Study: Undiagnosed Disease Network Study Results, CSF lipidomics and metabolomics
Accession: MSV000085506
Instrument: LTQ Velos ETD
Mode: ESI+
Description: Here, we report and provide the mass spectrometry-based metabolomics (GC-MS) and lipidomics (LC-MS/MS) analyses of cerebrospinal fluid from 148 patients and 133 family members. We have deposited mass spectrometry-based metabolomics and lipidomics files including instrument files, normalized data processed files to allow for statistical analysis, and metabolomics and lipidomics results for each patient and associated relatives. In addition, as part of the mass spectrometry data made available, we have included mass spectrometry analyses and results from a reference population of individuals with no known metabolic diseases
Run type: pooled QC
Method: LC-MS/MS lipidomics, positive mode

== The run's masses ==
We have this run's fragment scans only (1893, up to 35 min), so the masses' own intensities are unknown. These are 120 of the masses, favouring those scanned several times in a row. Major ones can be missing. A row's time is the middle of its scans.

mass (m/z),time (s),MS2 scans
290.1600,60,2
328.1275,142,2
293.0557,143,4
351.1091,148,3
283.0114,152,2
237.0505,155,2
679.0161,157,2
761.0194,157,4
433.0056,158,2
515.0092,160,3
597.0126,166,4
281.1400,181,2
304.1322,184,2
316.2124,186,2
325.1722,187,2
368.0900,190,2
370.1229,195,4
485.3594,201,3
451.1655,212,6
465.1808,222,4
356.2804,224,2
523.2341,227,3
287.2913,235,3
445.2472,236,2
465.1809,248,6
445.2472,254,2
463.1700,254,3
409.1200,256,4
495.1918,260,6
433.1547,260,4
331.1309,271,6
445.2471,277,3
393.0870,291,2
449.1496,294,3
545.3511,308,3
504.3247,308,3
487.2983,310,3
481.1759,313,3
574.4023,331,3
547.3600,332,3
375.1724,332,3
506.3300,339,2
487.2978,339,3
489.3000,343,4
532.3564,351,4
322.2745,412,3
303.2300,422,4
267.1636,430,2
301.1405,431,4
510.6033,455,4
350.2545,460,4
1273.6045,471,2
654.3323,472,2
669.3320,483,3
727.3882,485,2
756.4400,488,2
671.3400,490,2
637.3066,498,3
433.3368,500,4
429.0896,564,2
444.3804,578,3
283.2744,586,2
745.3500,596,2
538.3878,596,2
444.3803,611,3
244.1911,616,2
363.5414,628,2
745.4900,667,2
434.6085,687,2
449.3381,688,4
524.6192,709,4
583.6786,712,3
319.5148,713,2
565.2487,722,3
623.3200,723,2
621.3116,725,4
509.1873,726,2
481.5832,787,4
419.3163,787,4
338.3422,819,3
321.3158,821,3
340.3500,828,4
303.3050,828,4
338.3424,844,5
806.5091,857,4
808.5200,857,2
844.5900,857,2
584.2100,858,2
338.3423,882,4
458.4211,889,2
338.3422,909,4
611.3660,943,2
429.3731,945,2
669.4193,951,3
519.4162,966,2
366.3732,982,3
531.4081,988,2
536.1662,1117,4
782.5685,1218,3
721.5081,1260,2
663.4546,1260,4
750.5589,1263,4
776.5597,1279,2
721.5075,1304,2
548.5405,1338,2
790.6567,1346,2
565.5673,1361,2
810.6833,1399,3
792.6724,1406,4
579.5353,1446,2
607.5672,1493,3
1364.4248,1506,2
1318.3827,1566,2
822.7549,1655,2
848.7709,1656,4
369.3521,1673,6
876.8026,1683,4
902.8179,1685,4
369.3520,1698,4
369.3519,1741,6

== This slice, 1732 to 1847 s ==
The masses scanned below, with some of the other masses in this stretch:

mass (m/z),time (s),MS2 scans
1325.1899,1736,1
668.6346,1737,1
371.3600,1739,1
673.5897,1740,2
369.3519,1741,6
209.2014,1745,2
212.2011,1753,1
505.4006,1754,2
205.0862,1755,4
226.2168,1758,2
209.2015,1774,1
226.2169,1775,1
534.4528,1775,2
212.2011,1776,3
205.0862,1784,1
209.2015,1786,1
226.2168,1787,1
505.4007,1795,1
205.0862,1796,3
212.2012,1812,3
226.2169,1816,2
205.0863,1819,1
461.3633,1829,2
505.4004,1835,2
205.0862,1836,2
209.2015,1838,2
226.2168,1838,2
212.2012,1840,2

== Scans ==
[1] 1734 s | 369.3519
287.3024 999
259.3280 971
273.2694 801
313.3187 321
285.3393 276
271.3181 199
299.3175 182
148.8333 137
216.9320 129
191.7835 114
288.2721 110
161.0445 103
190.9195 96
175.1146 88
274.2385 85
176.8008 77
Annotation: Composition C27H45+; not identified further. This scan alone may not settle the call. Much of the strong signal is not assigned to this ion.

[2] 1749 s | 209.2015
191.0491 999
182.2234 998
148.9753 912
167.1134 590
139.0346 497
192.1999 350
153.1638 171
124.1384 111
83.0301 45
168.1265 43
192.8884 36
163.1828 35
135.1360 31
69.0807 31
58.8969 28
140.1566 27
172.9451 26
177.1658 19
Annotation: Composition C13H25N2+; not identified further. This scan alone may not settle the call. Much of the strong signal is not assigned to this ion.

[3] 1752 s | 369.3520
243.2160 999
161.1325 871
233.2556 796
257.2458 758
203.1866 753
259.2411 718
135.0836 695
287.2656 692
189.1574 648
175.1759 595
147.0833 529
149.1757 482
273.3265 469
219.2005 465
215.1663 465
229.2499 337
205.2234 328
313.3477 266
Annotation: Tentative composition C27H45+. This scan alone may not settle the call. Much of the strong signal is not assigned to this ion.

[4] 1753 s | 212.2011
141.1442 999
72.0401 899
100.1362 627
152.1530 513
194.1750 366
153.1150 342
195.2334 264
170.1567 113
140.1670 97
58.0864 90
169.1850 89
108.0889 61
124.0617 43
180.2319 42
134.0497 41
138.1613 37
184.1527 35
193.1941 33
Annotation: Tentative composition C13H26NO+. Much of the strong signal is not assigned to this ion.

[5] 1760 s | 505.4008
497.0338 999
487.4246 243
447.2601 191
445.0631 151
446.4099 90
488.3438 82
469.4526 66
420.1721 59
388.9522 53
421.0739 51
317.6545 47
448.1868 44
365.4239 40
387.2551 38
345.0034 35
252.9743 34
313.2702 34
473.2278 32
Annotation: Tentative composition C30H53N2O4+. This scan alone may not settle the call. Much of the strong signal is not assigned to this ion.

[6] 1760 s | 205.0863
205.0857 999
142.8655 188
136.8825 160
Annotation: Tentative composition C12H13O3+. This scan alone may not settle the call.

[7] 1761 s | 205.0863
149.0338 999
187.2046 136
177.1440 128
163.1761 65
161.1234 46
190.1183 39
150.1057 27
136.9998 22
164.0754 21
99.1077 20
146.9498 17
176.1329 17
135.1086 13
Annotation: Tentative composition C12H13O3+. This scan alone may not settle the call. Much of the strong signal is not assigned to this ion.

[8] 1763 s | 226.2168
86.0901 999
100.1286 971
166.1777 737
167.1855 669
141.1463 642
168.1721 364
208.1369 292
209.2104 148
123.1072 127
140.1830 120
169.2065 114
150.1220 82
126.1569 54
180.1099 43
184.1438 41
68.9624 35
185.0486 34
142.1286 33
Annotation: Tentative composition C14H28NO+. This scan alone may not settle the call. Much of the strong signal is not assigned to this ion.

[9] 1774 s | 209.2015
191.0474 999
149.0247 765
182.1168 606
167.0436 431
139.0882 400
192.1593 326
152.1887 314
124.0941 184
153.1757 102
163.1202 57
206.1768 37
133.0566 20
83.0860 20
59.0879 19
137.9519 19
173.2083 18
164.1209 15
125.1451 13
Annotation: Tentative composition C13H25N2+. This scan alone may not settle the call. Much of the strong signal is not assigned to this ion.

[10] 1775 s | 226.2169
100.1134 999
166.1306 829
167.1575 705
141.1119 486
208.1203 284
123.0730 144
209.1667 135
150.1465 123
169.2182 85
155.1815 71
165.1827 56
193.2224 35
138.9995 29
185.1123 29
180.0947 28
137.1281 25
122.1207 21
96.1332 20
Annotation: Tentative composition C14H28NO+. This scan alone may not settle the call. Much of the strong signal is not assigned to this ion.

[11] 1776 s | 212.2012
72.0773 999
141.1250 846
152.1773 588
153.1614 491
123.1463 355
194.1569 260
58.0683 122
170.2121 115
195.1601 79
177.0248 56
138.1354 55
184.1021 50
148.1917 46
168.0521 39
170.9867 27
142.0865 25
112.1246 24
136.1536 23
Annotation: Tentative composition C13H26NO+. Much of the strong signal is not assigned to this ion.

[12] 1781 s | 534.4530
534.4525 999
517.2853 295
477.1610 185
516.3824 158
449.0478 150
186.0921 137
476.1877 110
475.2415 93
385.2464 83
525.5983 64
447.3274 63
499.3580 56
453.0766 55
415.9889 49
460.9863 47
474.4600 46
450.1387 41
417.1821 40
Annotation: Tentative composition C33H60NO4+. This scan alone may not settle the call.

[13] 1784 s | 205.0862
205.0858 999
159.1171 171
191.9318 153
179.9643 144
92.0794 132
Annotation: Composition C12H13O3+; not identified further. This scan alone may not settle the call.

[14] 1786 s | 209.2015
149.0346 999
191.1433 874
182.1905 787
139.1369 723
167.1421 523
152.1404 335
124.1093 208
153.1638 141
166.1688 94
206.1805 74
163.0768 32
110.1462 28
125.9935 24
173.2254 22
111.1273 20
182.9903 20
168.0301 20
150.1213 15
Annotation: Composition C13H25N2+; not identified further. This scan alone may not settle the call.

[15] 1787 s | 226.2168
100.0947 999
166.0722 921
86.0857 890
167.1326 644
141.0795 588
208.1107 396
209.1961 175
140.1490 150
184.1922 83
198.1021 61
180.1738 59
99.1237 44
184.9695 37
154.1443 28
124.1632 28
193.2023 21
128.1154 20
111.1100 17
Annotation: Tentative composition C14H28NO+. This scan alone may not settle the call. Much of the strong signal is not assigned to this ion.

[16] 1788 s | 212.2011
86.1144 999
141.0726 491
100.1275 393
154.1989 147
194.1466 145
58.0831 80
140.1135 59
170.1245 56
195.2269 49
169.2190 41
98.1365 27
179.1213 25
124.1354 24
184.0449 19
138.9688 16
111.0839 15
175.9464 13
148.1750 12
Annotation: Tentative composition C13H26NO+. Much of the strong signal is not assigned to this ion.

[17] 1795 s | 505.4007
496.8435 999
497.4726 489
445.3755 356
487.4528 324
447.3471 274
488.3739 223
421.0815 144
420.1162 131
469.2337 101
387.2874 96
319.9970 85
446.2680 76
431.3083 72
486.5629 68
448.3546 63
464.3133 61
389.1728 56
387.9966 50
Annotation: Tentative composition C30H53N2O4+. This scan alone may not settle the call.

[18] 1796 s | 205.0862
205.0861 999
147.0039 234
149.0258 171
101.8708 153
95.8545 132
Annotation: Tentative composition C12H13O3+. This scan alone may not settle the call.

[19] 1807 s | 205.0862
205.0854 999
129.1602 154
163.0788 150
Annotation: Tentative composition C12H13O3+. This scan alone may not settle the call.

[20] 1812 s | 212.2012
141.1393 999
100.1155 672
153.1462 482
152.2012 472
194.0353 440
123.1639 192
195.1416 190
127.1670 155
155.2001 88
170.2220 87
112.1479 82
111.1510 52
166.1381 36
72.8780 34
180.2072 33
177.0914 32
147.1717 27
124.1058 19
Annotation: Tentative composition C13H26NO+. Much of the strong signal is not assigned to this ion.

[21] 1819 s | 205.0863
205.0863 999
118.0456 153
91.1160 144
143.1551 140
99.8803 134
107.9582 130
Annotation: Tentative composition C12H13O3+. This scan alone may not settle the call.

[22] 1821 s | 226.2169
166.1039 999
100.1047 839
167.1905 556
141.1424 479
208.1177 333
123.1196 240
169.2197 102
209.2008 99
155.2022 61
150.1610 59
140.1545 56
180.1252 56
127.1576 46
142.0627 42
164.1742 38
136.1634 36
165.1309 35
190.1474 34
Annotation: Tentative composition C14H28NO+. This scan alone may not settle the call. Much of the strong signal is not assigned to this ion.

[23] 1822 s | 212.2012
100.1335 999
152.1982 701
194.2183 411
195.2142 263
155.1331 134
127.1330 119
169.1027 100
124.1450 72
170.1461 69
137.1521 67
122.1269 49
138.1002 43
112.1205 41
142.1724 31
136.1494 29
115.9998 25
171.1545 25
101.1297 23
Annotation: Tentative composition C13H26NO+. Much of the strong signal is not assigned to this ion.

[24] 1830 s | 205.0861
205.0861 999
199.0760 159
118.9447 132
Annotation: Tentative composition C12H13O3+. This scan alone may not settle the call.

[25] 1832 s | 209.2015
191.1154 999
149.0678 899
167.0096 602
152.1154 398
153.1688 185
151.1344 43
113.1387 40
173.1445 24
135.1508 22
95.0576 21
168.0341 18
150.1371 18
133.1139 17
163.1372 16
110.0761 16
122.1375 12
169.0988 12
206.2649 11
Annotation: Likely siloxane background ion. This scan alone may not settle the call. (p = 0.81)

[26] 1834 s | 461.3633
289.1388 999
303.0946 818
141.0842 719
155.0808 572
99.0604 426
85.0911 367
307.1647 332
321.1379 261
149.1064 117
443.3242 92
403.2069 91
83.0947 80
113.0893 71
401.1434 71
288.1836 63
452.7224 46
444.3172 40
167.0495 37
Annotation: Tentative composition C29H49O4+. Another ion of the same compound would help confirm this. Much of the strong signal is not assigned to this ion.

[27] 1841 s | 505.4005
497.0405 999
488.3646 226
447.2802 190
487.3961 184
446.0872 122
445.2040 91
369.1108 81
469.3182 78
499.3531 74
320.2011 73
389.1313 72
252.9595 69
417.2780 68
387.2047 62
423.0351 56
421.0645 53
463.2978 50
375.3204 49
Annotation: Tentative composition C30H53N2O4+. This scan alone may not settle the call.

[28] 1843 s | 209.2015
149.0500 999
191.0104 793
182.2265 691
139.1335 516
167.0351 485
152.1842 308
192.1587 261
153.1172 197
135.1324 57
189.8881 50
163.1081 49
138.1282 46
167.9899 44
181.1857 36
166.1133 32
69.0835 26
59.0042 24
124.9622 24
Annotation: Likely siloxane background ion. This scan alone may not settle the call. (p = 0.93)

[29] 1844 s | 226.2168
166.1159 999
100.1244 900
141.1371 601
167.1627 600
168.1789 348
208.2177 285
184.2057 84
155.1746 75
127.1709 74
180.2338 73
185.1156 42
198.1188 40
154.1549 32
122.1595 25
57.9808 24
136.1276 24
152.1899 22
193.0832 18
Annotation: Tentative composition C14H28NO+. This scan alone may not settle the call. Much of the strong signal is not assigned to this ion.

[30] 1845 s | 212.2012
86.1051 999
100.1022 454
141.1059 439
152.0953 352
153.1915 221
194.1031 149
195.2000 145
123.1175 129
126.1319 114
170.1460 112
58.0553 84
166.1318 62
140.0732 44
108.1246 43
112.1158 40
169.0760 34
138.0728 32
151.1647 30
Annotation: Tentative composition C13H26NO+. Much of the strong signal is not assigned to this ion.

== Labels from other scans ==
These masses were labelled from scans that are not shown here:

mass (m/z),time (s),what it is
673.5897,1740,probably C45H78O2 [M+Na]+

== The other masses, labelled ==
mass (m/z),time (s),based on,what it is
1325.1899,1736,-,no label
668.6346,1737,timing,probably [M+NH4]+ of the molecule that gives 673.5897 (C45H78O2)
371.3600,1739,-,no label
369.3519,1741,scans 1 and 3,probably C27H45+ (the spectrum may be mixed)
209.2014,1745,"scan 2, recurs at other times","probably C13H25N2+ (the spectrum may be mixed) (perhaps background, or a peak's tail)"
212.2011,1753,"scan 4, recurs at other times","tentatively C13H26NO+ (the spectrum may be mixed) (perhaps background, or a peak's tail)"
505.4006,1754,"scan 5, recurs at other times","tentatively C30H53N2O4+ (the spectrum may be mixed) (perhaps background, or a peak's tail)"
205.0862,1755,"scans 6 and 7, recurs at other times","tentatively C12H13O3+ (perhaps background, or a peak's tail)"
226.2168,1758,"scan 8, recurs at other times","tentatively C14H28NO+ (the spectrum may be mixed) (perhaps background, or a peak's tail)"
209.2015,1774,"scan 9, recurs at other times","tentatively C13H25N2+ (the spectrum may be mixed) (perhaps background, or a peak's tail)"
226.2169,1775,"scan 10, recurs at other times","tentatively C14H28NO+ (the spectrum may be mixed) (perhaps background, or a peak's tail)"
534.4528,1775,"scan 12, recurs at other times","tentatively C33H60NO4+ (perhaps background, or a peak's tail)"
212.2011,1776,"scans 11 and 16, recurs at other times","tentatively C13H26NO+ (the spectrum may be mixed) (perhaps background, or a peak's tail)"
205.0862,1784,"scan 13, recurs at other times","probably C12H13O3+ (perhaps background, or a peak's tail)"
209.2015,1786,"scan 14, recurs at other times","probably C13H25N2+ (perhaps background, or a peak's tail)"
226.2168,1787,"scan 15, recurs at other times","tentatively C14H28NO+ (the spectrum may be mixed) (perhaps background, or a peak's tail)"
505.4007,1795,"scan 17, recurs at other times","tentatively C30H53N2O4+ (perhaps background, or a peak's tail)"
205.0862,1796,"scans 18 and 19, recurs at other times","tentatively C12H13O3+ (perhaps background, or a peak's tail)"
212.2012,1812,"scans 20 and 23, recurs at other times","tentatively C13H26NO+ (the spectrum may be mixed) (perhaps background, or a peak's tail)"
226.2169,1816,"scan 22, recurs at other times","tentatively C14H28NO+ (the spectrum may be mixed) (perhaps background, or a peak's tail)"
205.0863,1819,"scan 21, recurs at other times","tentatively C12H13O3+ (perhaps background, or a peak's tail)"
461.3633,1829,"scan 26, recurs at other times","tentatively C29H49O4+ (the spectrum may be mixed) (perhaps background, or a peak's tail)"
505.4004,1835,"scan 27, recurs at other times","tentatively C30H53N2O4+ (perhaps background, or a peak's tail)"
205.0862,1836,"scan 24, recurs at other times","tentatively C12H13O3+ (perhaps background, or a peak's tail)"
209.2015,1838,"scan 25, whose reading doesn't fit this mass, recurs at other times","no label (perhaps background, or a peak's tail)"
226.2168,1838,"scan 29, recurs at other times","tentatively C14H28NO+ (the spectrum may be mixed) (perhaps background, or a peak's tail)"
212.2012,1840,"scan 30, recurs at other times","tentatively C13H26NO+ (the spectrum may be mixed) (perhaps background, or a peak's tail)"

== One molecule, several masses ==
- At 1740 s, 2 masses probably come from one molecule, C45H78O2: 673.5897 [M+Na]+ and 668.6346 [M+NH4]+.